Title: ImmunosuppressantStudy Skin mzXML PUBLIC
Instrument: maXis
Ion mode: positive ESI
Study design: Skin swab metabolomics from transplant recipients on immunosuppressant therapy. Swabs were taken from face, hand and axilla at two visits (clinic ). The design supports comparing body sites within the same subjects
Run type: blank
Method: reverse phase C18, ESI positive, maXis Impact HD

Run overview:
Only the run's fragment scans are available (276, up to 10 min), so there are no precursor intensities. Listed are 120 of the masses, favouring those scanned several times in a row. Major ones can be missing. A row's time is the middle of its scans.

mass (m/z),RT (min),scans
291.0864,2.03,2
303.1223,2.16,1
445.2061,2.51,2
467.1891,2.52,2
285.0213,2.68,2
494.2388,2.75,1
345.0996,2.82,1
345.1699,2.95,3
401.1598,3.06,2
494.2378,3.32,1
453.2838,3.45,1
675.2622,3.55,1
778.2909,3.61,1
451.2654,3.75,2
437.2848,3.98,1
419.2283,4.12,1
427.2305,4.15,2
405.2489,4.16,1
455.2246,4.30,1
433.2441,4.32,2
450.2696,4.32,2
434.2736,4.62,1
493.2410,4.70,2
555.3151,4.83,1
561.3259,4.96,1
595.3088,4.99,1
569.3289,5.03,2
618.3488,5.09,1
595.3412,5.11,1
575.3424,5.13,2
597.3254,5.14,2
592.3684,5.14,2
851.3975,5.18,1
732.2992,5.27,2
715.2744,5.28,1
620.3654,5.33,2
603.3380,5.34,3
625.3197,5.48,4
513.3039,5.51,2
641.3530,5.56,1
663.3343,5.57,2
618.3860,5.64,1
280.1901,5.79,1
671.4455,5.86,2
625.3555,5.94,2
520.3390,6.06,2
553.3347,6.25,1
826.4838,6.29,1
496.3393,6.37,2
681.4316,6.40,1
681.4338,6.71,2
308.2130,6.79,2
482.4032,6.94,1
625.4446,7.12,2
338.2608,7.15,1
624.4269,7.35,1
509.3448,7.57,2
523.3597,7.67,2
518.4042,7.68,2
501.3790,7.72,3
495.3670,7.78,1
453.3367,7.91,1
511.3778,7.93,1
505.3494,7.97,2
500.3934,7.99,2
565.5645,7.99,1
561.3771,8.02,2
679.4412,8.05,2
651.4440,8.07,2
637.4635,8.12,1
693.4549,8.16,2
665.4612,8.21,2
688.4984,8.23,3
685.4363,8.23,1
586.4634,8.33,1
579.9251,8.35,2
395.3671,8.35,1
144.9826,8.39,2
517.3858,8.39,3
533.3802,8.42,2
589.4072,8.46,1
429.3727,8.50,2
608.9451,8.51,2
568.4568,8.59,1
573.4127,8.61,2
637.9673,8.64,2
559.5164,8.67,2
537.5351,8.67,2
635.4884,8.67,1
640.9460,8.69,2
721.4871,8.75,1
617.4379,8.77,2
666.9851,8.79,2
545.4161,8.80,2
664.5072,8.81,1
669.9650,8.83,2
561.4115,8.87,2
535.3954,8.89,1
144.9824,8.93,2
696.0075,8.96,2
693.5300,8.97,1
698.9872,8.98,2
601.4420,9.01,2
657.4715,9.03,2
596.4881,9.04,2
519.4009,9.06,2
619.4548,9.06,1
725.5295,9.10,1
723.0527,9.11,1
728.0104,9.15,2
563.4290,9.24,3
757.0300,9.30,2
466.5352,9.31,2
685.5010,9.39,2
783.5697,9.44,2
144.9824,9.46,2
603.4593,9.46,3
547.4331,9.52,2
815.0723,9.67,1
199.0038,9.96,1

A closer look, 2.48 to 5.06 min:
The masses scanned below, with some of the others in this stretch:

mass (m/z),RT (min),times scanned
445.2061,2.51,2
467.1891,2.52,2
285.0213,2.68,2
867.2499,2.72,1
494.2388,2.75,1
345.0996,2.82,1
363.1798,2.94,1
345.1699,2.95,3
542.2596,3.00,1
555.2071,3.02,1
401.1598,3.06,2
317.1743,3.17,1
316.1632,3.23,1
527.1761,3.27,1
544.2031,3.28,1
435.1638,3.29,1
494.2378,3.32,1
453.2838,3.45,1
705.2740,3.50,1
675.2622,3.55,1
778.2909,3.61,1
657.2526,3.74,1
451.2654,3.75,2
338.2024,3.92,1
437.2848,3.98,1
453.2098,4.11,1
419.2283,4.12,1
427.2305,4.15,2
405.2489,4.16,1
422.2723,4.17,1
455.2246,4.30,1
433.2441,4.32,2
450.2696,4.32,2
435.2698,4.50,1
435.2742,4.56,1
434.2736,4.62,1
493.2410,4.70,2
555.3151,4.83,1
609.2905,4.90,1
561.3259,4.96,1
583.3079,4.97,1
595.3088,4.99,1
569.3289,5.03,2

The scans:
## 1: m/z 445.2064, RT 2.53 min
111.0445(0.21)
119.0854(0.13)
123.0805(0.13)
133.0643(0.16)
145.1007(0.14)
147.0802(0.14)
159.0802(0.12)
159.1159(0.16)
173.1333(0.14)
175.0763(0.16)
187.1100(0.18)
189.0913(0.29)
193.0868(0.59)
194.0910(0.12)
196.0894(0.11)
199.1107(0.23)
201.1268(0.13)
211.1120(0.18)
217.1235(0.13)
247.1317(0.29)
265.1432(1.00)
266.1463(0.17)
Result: Fragments: 265.1432 C15H21O4+, 247.1317 C15H19O3+, 199.1107 C14H15O+, 193.0868 C11H13O3+, 189.0913 C12H13O2+, 111.0445 C6H7O2+. C21H32O10, [M+H]+, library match (level 2). SMILES C1C(OC2OC(CO)C(O)C(O)C2O)CC2(C)OCC1(C)C2(O)C=CC(C)=CC(=O)O No standard was run, so an isomer is possible. Class: Prenol lipids.

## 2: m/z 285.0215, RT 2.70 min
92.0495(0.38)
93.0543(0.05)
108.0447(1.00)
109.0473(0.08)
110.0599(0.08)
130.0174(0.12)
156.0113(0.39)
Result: Peaks explained: 156.0113 C6H6NO2S+, 130.0174 C4H5ClN3+, 110.0599 C6H8NO+, 108.0447 C6H6NO+, 92.0495 C6H6N+. Formula C10H9ClN4O2S, ion [M+H]+. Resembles Sulfachloropyridazine (Nc1ccc(S(=O)(=O)Nc2ccc(Cl)nn2)cc1) but not peak for peak; possibly an isomer.

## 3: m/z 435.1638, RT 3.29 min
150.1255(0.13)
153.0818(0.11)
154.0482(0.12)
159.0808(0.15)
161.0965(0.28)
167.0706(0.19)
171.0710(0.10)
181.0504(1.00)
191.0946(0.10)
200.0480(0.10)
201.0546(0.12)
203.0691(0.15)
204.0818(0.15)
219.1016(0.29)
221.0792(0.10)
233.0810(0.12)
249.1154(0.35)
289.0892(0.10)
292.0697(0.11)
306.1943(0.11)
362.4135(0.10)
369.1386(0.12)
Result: Assigned product ions: 219.1016 C13H15O3+, 181.0504 C9H9O4+, 167.0706 C9H11O3+, 161.0965 C11H13O+. Ion formula probably C22H27O9+. Confidence 0.58.
Ranked candidates for C22H26O9 [M+H]+:
  Ciwujiatone, COc1cc(C(=O)C2COC(c3cc(OC)c(O)c(OC)c3)C2CO)cc(OC)c1O (0.46)
  something else (0.54)

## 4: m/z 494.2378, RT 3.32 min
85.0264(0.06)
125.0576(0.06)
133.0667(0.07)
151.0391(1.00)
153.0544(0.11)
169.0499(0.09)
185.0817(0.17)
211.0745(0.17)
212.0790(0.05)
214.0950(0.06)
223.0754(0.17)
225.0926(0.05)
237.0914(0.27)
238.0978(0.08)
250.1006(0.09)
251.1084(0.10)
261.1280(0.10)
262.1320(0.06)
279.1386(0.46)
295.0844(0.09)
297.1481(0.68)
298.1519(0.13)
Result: C25H36NO9+; most likely C25H32O9 as [M+NH4]+. No structure assigned. Confidence 0.96.

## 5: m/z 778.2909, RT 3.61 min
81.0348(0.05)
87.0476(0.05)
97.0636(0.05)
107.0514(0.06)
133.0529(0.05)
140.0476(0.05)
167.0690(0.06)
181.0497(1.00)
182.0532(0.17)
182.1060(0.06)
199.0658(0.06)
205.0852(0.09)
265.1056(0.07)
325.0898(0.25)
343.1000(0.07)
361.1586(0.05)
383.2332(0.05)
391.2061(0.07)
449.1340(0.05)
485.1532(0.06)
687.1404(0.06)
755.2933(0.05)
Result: Assigned ions: 265.1056 C14H17O5+, 205.0852 C12H13O3+, 181.0497 C9H9O4+. Ion formula C37H48NO17+; adduct and structure open. Confidence 0.91.

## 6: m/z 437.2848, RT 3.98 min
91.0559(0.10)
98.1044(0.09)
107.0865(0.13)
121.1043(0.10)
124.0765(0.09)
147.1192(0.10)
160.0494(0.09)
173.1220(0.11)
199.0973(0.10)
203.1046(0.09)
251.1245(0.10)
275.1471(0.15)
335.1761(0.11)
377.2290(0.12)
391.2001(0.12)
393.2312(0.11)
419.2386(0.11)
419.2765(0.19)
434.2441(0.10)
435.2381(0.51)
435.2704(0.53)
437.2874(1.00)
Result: Mass differences fit H2O to 419.2765. By mass alone: 124.0765 C7H10NO+, 107.0865 C8H11+.

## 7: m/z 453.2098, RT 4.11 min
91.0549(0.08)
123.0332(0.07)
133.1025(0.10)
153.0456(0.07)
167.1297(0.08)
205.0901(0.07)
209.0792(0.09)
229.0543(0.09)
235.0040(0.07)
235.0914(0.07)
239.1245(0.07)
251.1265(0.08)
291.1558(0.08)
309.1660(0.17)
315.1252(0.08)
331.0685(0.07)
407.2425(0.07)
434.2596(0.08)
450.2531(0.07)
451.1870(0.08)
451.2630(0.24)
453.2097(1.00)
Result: Mass differences fit C6H10O5 to 291.1558. By mass alone: 91.0549 C7H7+.

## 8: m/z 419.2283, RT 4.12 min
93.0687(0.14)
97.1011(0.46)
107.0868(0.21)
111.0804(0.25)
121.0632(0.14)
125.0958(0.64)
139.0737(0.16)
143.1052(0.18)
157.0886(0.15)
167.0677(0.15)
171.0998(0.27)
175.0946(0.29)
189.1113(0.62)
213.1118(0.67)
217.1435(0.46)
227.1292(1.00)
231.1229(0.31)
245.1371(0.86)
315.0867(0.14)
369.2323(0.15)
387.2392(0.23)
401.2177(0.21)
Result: Mass differences fit H2O to 401.2177. Ion formula probably C20H35O9+.

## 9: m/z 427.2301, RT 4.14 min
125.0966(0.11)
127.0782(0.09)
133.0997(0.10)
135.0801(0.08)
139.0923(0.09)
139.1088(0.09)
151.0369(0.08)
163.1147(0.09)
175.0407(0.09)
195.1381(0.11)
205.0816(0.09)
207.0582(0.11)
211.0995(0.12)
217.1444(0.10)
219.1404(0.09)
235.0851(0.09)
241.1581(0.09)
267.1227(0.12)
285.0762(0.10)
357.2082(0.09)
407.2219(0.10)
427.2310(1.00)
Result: Ion formula probably C20H36NaO8+. Another ion of the same compound would help confirm this.

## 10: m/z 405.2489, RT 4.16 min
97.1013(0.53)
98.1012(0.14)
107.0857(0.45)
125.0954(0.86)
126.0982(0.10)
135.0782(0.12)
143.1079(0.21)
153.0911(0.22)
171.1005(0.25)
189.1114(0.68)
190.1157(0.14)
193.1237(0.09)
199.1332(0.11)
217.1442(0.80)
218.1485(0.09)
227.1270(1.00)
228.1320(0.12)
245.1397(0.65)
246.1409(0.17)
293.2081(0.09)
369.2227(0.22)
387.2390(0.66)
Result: Mass differences fit H2O to 387.2390. Fragments: 387.2390 C20H35O7+, 245.1397 C12H21O5+, 227.1270 C12H19O4+, 217.1442 C11H21O4+, 189.1114 C9H17O4+, 125.0954 C8H13O+. Ion formula probably C20H37O8+.

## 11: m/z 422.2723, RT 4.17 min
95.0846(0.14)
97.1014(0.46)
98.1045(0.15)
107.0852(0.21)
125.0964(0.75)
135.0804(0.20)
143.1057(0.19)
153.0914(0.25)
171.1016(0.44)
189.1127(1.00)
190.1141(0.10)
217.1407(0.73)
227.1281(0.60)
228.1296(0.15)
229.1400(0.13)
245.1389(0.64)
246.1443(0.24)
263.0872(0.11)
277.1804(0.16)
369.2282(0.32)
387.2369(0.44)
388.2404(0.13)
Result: Mass differences fit H2O + NH3 to 387.2369. By mass alone: 107.0852 C8H11+, 97.1014 C7H13+.

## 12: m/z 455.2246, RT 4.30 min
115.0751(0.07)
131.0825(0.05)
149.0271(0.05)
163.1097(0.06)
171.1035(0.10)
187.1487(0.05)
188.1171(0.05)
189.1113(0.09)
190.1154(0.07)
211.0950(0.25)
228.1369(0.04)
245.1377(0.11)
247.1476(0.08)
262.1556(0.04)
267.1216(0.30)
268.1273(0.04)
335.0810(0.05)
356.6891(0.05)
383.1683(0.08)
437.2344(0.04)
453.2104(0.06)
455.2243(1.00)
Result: Assigned ions: 247.1476 C19H19+, 245.1377 C12H21O5+, 211.0950 C9H16NaO4+, 189.1113 C9H17O4+. Ion formula probably C21H36NaO9+. Confidence 0.57.

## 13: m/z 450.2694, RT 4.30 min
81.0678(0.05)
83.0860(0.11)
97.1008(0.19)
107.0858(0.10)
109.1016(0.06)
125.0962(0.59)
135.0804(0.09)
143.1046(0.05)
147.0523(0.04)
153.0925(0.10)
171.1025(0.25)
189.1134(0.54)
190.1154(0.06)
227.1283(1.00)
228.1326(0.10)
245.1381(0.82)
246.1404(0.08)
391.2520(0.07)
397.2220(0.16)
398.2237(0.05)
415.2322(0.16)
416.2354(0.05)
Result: Mass differences fit H2O + NH3 to 415.2322. Fragments: 245.1381 C12H21O5+, 227.1283 C12H19O4+. Ion formula probably C21H40NO9+.

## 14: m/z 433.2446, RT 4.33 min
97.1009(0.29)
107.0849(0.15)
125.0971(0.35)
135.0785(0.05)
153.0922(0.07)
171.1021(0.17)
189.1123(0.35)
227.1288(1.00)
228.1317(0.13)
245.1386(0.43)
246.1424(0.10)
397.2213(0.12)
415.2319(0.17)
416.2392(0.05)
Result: Assigned product ions: 245.1386 C12H21O5+, 227.1288 C12H19O4+, 189.1123 C9H17O4+, 171.1021 C9H15O3+, 125.0971 C8H13O+, 97.1009 C7H13+. Ion formula probably C21H37O9+.

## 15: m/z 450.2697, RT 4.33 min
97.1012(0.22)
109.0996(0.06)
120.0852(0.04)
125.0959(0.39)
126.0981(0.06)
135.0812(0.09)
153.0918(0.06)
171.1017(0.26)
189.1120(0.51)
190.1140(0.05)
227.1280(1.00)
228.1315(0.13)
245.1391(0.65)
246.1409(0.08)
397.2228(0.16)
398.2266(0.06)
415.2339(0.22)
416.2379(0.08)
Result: Assigned product ions: 245.1391 C12H21O5+, 227.1280 C12H19O4+, 189.1120 C9H17O4+. Ion formula probably C21H40NO9+.

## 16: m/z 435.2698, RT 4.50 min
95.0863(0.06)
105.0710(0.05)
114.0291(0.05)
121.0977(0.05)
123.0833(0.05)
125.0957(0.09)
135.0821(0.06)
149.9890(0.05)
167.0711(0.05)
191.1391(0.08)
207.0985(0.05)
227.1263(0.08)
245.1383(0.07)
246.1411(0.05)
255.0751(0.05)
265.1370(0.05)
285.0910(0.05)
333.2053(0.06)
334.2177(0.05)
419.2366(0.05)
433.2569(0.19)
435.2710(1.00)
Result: By mass alone: 105.0710 C8H9+, 95.0863 C7H11+.

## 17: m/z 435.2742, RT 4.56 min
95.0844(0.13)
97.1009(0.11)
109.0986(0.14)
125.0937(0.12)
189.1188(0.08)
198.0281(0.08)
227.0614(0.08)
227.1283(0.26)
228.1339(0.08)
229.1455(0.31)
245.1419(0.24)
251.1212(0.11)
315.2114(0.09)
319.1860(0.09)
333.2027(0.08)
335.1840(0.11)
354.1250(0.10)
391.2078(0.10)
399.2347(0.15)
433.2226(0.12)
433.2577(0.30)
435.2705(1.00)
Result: By mass alone: 97.1009 C7H13+.

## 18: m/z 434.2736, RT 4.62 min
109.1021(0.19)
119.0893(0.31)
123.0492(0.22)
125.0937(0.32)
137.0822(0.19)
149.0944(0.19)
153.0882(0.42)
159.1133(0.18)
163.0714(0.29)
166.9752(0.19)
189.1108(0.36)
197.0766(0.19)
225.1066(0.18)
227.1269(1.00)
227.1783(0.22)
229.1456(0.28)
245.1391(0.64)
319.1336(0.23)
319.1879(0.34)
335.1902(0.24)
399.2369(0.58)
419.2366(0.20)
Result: Mass differences fit H2O + NH3 to 399.2369. Ion formula probably C21H40NO8+. This spectrum alone may not be enough to confirm it.

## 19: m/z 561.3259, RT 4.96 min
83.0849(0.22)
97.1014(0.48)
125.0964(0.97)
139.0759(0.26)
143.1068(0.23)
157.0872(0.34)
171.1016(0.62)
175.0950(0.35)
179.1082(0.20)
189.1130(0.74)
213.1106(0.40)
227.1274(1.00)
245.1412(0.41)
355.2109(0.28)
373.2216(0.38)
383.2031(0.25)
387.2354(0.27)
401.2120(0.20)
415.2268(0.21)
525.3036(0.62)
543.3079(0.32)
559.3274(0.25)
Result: Mass differences fit 2 H2O to 525.3036. Fragments: 525.3036 C28H45O9+, 227.1274 C12H19O4+, 189.1130 C9H17O4+, 171.1016 C9H15O3+, 125.0964 C8H13O+, 97.1014 C7H13+. Ion formula probably C28H49O11+.

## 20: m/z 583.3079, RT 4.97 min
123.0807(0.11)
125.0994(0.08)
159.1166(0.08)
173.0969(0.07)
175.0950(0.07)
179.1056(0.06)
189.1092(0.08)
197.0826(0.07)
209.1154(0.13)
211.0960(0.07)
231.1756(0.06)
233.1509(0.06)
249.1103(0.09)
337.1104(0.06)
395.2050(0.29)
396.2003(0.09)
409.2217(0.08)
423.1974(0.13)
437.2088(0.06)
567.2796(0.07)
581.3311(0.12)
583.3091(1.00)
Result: Ion formula probably C28H48NaO11+.

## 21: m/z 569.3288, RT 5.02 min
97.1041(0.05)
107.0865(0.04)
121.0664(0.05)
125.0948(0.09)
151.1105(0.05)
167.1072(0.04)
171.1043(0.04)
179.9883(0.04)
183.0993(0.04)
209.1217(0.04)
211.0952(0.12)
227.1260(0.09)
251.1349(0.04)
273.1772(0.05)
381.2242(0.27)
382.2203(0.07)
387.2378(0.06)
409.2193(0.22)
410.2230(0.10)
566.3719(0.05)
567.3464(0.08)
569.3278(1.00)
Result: C28H50NaO10+; most likely C28H50O10 as [M+Na]+. No structure assigned. Another ion of the same compound would help confirm this. Confidence 0.85.

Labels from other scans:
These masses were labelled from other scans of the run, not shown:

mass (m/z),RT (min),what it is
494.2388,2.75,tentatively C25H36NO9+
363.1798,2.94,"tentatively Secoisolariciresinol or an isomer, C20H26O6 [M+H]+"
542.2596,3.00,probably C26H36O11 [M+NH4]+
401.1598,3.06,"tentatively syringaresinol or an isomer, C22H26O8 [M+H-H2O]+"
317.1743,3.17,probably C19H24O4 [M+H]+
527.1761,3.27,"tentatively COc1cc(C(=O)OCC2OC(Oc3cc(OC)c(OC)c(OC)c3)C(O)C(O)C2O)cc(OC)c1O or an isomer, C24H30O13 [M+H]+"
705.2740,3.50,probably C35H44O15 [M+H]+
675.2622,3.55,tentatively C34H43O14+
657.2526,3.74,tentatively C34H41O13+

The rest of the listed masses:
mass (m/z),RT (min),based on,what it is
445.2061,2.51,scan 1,"putatively CC(C=CC1(O)C2(C)COC1(C)CC(OC1OC(CO)C(O)C(O)C1O)C2)=CC(=O)O or an isomer, C21H32O10 [M+H]+"
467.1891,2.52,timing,probably [M+Na]+ of the molecule that gives 445.2061 (C21H32O10)
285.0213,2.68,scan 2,"tentatively Sulfachloropyridazine or an isomer, C10H9ClN4O2S [M+H]+, often an added standard"
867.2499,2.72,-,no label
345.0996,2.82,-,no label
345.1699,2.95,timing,probably [M+H-H2O]+ of the molecule that gives 363.1798 (tentatively Secoisolariciresinol or an isomer)
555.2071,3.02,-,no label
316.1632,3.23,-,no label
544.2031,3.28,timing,probably [M+NH4]+ of the molecule that gives 527.1761 (C24H30O13)
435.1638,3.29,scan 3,tentatively C22H27O9+
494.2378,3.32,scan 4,probably C25H32O9 [M+NH4]+
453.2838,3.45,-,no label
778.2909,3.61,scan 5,C37H48NO17+
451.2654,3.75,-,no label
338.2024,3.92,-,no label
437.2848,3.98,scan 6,no label
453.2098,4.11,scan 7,no label
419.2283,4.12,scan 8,tentatively C20H35O9+
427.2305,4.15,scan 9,tentatively C20H36NaO8+
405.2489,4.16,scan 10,tentatively C20H37O8+
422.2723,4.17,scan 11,no label
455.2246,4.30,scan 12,tentatively C21H36NaO9+
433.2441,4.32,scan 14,tentatively C21H37O9+
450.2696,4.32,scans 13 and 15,tentatively C21H40NO9+
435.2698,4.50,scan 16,no label
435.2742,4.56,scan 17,no label
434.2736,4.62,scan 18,tentatively C21H40NO8+
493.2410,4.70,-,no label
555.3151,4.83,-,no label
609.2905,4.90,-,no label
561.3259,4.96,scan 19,tentatively C28H49O11+
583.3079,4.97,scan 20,tentatively C28H48NaO11+
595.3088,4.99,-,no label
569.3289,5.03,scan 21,probably C28H50O10 [M+Na]+

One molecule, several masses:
- At 2.51 min, 2 masses probably come from one molecule, putatively CC(C=CC1(O)C2(C)COC1(C)CC(OC1OC(CO)C(O)C(O)C1O)C2)=CC(=O)O or an isomer (C21H32O10): 445.2061 [M+H]+ and 467.1891 [M+Na]+.
- At 2.94 min, 2 masses probably come from one molecule, tentatively Secoisolariciresinol or an isomer (C20H26O6): 363.1798 [M+H]+ and 345.1699 [M+H-H2O]+.
- At 3.27 min, 2 masses probably come from one molecule, tentatively COc1cc(C(=O)OCC2OC(Oc3cc(OC)c(OC)c(OC)c3)C(O)C(O)C2O)cc(OC)c1O or an isomer (C24H30O13): 527.1761 [M+H]+ and 544.2031 [M+NH4]+.